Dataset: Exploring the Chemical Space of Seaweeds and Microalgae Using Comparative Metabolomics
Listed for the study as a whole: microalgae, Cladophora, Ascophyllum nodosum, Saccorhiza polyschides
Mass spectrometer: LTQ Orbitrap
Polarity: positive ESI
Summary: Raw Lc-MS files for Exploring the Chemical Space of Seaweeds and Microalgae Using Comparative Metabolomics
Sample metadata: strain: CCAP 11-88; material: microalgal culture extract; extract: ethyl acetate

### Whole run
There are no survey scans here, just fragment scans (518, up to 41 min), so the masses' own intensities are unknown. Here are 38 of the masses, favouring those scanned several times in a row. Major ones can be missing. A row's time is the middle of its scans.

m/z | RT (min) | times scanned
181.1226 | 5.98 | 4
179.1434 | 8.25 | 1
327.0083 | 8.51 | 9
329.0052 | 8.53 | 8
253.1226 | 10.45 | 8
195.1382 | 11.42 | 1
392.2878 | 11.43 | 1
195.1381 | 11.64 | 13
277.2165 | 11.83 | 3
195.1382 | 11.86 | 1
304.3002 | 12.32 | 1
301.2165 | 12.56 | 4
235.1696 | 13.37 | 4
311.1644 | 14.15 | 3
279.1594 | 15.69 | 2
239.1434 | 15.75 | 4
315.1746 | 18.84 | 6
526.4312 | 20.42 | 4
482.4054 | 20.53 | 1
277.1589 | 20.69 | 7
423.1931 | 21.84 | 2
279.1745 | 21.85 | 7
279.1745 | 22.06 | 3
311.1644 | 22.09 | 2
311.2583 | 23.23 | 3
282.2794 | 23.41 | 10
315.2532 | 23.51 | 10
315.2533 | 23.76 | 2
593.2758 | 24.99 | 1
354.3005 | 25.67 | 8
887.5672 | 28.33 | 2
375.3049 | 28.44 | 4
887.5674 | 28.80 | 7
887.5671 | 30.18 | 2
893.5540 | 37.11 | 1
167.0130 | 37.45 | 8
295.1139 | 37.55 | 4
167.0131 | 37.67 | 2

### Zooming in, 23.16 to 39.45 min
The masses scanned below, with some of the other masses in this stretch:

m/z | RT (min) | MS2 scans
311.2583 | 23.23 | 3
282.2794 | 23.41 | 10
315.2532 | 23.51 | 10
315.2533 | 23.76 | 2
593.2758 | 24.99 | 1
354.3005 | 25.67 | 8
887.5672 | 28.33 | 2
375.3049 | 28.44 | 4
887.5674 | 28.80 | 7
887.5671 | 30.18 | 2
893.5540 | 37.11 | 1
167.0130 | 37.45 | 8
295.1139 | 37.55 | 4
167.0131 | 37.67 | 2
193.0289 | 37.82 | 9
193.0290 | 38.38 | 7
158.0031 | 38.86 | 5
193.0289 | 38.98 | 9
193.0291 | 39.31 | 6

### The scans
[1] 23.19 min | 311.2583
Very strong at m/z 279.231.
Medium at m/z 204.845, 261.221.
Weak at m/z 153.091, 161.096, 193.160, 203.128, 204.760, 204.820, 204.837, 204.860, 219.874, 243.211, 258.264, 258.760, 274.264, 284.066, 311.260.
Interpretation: Likely formula C19H34O3 ([M+H]+, ion C19H35O3+). Estimated probability 0.91. Likely class: Fatty Acyls.

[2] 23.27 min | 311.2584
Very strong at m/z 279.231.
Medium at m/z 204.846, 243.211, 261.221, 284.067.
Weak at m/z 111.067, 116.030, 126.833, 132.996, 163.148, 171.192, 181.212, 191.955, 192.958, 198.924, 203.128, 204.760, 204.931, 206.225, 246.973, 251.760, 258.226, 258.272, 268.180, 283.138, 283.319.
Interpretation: Likely formula C19H34O3 ([M+H]+, ion C19H35O3+). Estimated probability 0.80. Likely class: Fatty Acyls. This scan alone may not settle the call.

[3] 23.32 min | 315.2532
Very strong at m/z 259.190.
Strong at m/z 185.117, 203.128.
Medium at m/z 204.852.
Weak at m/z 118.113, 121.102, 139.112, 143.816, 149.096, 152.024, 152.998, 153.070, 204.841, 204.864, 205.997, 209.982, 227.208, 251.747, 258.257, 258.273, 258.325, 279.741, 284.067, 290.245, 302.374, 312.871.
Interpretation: [M+H]+ of C18H34O4, probably Dibutyl sebacate, CCCCOC(=O)CCCCCCCCC(=O)OCCCC. Estimated probability 0.84. Likely class: Fatty Acyls.
Structure candidates for C18H34O4 [M+H]+, most likely first: Dibutyl sebacate, CCCCOC(=O)CCCCCCCCC(=O)OCCCC (84%) | other (16%)

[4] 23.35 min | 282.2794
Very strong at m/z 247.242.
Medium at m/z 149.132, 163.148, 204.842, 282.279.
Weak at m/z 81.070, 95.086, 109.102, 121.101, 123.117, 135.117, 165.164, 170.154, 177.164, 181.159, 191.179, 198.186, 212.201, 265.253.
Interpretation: Composition C18H36NO+; not identified further. Estimated probability 1.00. Likely class: Fatty Acyls.

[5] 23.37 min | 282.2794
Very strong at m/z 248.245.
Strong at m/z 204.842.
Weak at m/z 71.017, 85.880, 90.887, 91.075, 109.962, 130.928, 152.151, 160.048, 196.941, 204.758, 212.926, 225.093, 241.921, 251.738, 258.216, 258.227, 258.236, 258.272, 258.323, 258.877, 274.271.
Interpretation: Composition C18H36NO+; not identified further. This scan alone may not settle the call. Much of the strong signal is not assigned to this ion.

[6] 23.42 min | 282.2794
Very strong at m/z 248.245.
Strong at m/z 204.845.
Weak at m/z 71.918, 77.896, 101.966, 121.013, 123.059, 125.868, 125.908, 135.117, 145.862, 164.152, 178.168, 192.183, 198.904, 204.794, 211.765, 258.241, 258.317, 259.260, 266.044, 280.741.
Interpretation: Composition C18H36NO+; not identified further. This scan alone may not settle the call. Much of the strong signal is not assigned to this ion.

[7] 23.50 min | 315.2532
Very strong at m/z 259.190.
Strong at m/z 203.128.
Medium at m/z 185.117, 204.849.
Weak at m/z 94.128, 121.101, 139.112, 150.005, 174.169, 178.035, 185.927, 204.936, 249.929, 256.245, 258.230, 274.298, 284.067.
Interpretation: [M+H]+ of C18H34O4, probably Dibutyl sebacate, CCCCOC(=O)CCCCCCCCC(=O)OCCCC. Estimated probability 0.84. Likely class: Fatty Acyls.
Structure candidates for C18H34O4 [M+H]+, most likely first: Dibutyl sebacate, CCCCOC(=O)CCCCCCCCC(=O)OCCCC (84%) | other (16%)

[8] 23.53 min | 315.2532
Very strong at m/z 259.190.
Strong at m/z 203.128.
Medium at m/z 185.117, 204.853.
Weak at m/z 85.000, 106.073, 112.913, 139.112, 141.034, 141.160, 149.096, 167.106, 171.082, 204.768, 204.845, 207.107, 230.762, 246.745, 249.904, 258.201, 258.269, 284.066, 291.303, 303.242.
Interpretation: [M+H]+ of C18H34O4, probably Dibutyl sebacate, CCCCOC(=O)CCCCCCCCC(=O)OCCCC. Estimated probability 0.78. Likely class: Fatty Acyls. This scan alone may not settle the call.
Structure candidates for C18H34O4 [M+H]+, most likely first: Dibutyl sebacate, CCCCOC(=O)CCCCCCCCC(=O)OCCCC (78%) | other (22%)

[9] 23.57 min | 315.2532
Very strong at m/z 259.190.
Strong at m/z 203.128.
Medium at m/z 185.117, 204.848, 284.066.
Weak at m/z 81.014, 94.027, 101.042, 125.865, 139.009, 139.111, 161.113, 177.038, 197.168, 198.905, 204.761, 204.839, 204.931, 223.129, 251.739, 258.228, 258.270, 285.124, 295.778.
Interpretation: [M+H]+ of C18H34O4, probably Dibutyl sebacate, CCCCOC(=O)CCCCCCCCC(=O)OCCCC. Estimated probability 0.78. Likely class: Fatty Acyls. This scan alone may not settle the call.
Structure candidates for C18H34O4 [M+H]+, most likely first: Dibutyl sebacate, CCCCOC(=O)CCCCCCCCC(=O)OCCCC (78%) | other (22%)

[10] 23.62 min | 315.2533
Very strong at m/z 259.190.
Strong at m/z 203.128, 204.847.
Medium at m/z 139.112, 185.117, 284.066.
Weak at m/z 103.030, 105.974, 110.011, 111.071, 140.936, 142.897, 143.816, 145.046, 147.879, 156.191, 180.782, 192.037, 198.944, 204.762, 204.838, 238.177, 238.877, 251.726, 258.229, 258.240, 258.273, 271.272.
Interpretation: Tentatively Dibutyl sebacate, CCCCOC(=O)CCCCCCCCC(=O)OCCCC (C18H34O4, [M+H]+). Estimated probability 0.57. Likely class: Fatty Acyls. This scan alone may not settle the call.
Structure candidates for C18H34O4 [M+H]+, most likely first: Dibutyl sebacate, CCCCOC(=O)CCCCCCCCC(=O)OCCCC (57%) | 10-octoxy-10-oxodecanoic acid, CCCCCCCCOC(=O)CCCCCCCCC(=O)O (4%) | other (39%)

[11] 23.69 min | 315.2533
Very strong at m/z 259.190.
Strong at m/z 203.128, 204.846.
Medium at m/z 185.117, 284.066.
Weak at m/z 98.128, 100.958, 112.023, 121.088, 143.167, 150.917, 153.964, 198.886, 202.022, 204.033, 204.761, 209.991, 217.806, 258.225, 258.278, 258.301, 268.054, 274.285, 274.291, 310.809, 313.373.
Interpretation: Tentatively Dibutyl sebacate, CCCCOC(=O)CCCCCCCCC(=O)OCCCC (C18H34O4, [M+H]+). Estimated probability 0.56. Likely class: Fatty Acyls.
Structure candidates for C18H34O4 [M+H]+, most likely first: Dibutyl sebacate, CCCCOC(=O)CCCCCCCCC(=O)OCCCC (56%) | 10-octoxy-10-oxodecanoic acid, CCCCCCCCOC(=O)CCCCCCCCC(=O)O (5%) | other (39%)

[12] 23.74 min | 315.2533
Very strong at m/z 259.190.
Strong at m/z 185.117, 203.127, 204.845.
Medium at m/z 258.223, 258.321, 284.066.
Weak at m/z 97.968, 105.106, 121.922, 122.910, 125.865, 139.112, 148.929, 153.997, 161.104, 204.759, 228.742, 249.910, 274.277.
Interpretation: Tentatively Dibutyl sebacate, CCCCOC(=O)CCCCCCCCC(=O)OCCCC or a related isomer (C18H34O4, [M+H]+). Estimated probability 0.57. Likely class: Fatty Acyls. This scan alone may not settle the call.
Structure candidates for C18H34O4 [M+H]+, most likely first: Dibutyl sebacate, CCCCOC(=O)CCCCCCCCC(=O)OCCCC (39%) | other (61%)

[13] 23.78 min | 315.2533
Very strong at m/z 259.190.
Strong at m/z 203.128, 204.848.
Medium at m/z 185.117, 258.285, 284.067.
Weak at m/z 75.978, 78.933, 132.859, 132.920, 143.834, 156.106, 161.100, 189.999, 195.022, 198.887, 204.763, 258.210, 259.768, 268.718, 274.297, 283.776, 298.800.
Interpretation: Tentatively Dibutyl sebacate, CCCCOC(=O)CCCCCCCCC(=O)OCCCC or a related isomer (C18H34O4, [M+H]+). Estimated probability 0.61. Likely class: Fatty Acyls.
Structure candidates for C18H34O4 [M+H]+, most likely first: Dibutyl sebacate, CCCCOC(=O)CCCCCCCCC(=O)OCCCC (44%) | other (56%)

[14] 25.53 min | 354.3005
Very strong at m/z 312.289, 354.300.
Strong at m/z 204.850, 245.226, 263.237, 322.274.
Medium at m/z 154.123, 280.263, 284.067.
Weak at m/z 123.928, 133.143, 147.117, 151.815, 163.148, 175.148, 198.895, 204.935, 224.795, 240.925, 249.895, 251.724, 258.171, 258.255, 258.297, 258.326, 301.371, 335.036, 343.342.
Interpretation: Likely formula C21H39NO3 ([M+H]+, ion C21H40NO3+). Estimated probability 0.88. Likely class: Fatty Acyls.

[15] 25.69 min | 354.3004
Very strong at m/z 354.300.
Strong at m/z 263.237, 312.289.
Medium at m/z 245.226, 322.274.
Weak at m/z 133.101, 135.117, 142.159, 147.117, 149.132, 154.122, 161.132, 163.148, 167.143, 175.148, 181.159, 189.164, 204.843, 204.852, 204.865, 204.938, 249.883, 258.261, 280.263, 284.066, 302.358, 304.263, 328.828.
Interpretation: Likely formula C21H39NO3 ([M+H]+, ion C21H40NO3+). Estimated probability 0.94. Likely class: Fatty Acyls.

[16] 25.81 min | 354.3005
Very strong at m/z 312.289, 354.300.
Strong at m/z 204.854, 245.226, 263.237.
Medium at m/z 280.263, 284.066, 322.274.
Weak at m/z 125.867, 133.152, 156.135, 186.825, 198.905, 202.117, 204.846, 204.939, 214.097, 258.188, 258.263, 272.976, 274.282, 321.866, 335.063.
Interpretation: Likely formula C21H39NO3 ([M+H]+, ion C21H40NO3+). This scan alone may not settle the call. Estimated probability 0.74.

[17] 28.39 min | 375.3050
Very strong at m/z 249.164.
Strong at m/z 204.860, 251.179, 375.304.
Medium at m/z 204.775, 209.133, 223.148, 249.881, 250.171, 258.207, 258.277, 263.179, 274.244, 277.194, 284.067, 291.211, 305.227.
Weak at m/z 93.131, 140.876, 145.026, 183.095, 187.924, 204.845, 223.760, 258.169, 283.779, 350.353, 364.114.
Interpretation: Composition C28H39+; not identified further. This scan alone may not settle the call. Estimated probability 0.96.

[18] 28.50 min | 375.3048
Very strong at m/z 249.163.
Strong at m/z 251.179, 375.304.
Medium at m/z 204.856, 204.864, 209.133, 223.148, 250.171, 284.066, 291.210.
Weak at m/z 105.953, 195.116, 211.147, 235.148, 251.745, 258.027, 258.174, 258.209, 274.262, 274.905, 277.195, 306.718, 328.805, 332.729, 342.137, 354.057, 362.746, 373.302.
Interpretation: Composition C28H39+; not identified further. Estimated probability 0.98.

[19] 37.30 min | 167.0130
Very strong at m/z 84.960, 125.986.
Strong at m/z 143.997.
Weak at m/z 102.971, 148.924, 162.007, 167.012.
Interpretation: Likely inorganic or metal-containing ion. Estimated probability 0.80.

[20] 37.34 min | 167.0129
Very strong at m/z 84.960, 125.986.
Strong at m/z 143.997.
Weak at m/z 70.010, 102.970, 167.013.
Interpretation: Likely inorganic or metal-containing ion. Estimated probability 0.80.

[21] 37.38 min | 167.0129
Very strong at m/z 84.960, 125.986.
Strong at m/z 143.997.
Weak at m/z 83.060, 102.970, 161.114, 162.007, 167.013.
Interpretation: Likely inorganic or metal-containing ion. Estimated probability 0.80.

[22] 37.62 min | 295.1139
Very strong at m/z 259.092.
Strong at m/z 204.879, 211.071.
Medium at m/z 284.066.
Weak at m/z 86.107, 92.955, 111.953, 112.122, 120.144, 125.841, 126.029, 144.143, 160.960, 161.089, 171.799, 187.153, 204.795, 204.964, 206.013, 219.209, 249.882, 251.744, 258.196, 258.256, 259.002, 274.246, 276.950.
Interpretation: Tentative composition C10H19N2O8+. This scan alone may not settle the call. Estimated probability 0.70.

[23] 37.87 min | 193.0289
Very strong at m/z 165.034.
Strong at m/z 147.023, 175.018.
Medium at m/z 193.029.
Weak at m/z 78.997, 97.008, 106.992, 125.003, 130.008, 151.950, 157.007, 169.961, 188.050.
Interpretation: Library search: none. No confident formula. Losses from the precursor: H2O to 175.018, CO to 165.034, CH2O2 to 147.023.

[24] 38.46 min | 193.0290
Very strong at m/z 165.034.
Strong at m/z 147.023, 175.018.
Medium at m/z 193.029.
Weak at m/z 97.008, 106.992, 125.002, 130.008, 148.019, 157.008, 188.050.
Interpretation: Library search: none. No confident formula. Losses from the precursor: H2O to 175.018, CO to 165.034, CH2O2 to 147.023.

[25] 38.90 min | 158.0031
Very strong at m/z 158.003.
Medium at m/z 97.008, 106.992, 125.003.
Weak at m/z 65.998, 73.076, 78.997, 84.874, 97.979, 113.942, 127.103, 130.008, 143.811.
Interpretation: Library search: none. No confident formula. Losses from the precursor: CO to 130.008.

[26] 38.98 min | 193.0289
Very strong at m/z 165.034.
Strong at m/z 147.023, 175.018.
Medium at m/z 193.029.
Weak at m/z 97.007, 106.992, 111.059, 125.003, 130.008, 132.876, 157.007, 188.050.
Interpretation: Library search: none. No confident formula. Losses from the precursor: H2O to 175.018, CO to 165.034, CH2O2 to 147.023.

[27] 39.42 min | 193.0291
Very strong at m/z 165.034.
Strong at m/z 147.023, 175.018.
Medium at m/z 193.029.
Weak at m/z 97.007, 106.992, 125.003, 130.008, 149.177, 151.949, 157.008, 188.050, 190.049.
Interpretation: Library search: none. No confident formula. Losses from the precursor: H2O to 175.018, CO to 165.034, CH2O2 to 147.023.

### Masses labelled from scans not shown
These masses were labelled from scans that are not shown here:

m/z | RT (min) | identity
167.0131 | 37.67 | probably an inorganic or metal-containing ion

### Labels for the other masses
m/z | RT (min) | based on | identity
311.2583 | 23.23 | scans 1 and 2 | probably C19H34O3 [M+H]+
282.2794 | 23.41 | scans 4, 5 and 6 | C18H36NO+
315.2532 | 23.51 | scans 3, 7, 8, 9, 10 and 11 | likely Dibutyl sebacate, C18H34O4 [M+H]+, usually a lab contaminant
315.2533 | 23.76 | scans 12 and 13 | tentatively Dibutyl sebacate or an isomer, C18H34O4 [M+H]+, usually a lab contaminant
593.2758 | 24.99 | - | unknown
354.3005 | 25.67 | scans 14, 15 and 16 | probably C21H39NO3 [M+H]+
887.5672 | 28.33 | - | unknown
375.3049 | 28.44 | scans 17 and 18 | probably C28H39+
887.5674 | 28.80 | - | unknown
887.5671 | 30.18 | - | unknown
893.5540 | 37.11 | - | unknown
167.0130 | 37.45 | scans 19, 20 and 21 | probably an inorganic or metal-containing ion
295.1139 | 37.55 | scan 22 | tentatively C10H19N2O8+
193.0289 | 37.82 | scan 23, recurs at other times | unknown (perhaps background, or a peak's tail)
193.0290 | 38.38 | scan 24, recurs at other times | unknown (perhaps background, or a peak's tail)
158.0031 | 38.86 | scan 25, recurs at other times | unknown (perhaps background, or a peak's tail)
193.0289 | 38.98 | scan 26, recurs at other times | unknown (perhaps background, or a peak's tail)
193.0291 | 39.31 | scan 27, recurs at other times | unknown (perhaps background, or a peak's tail)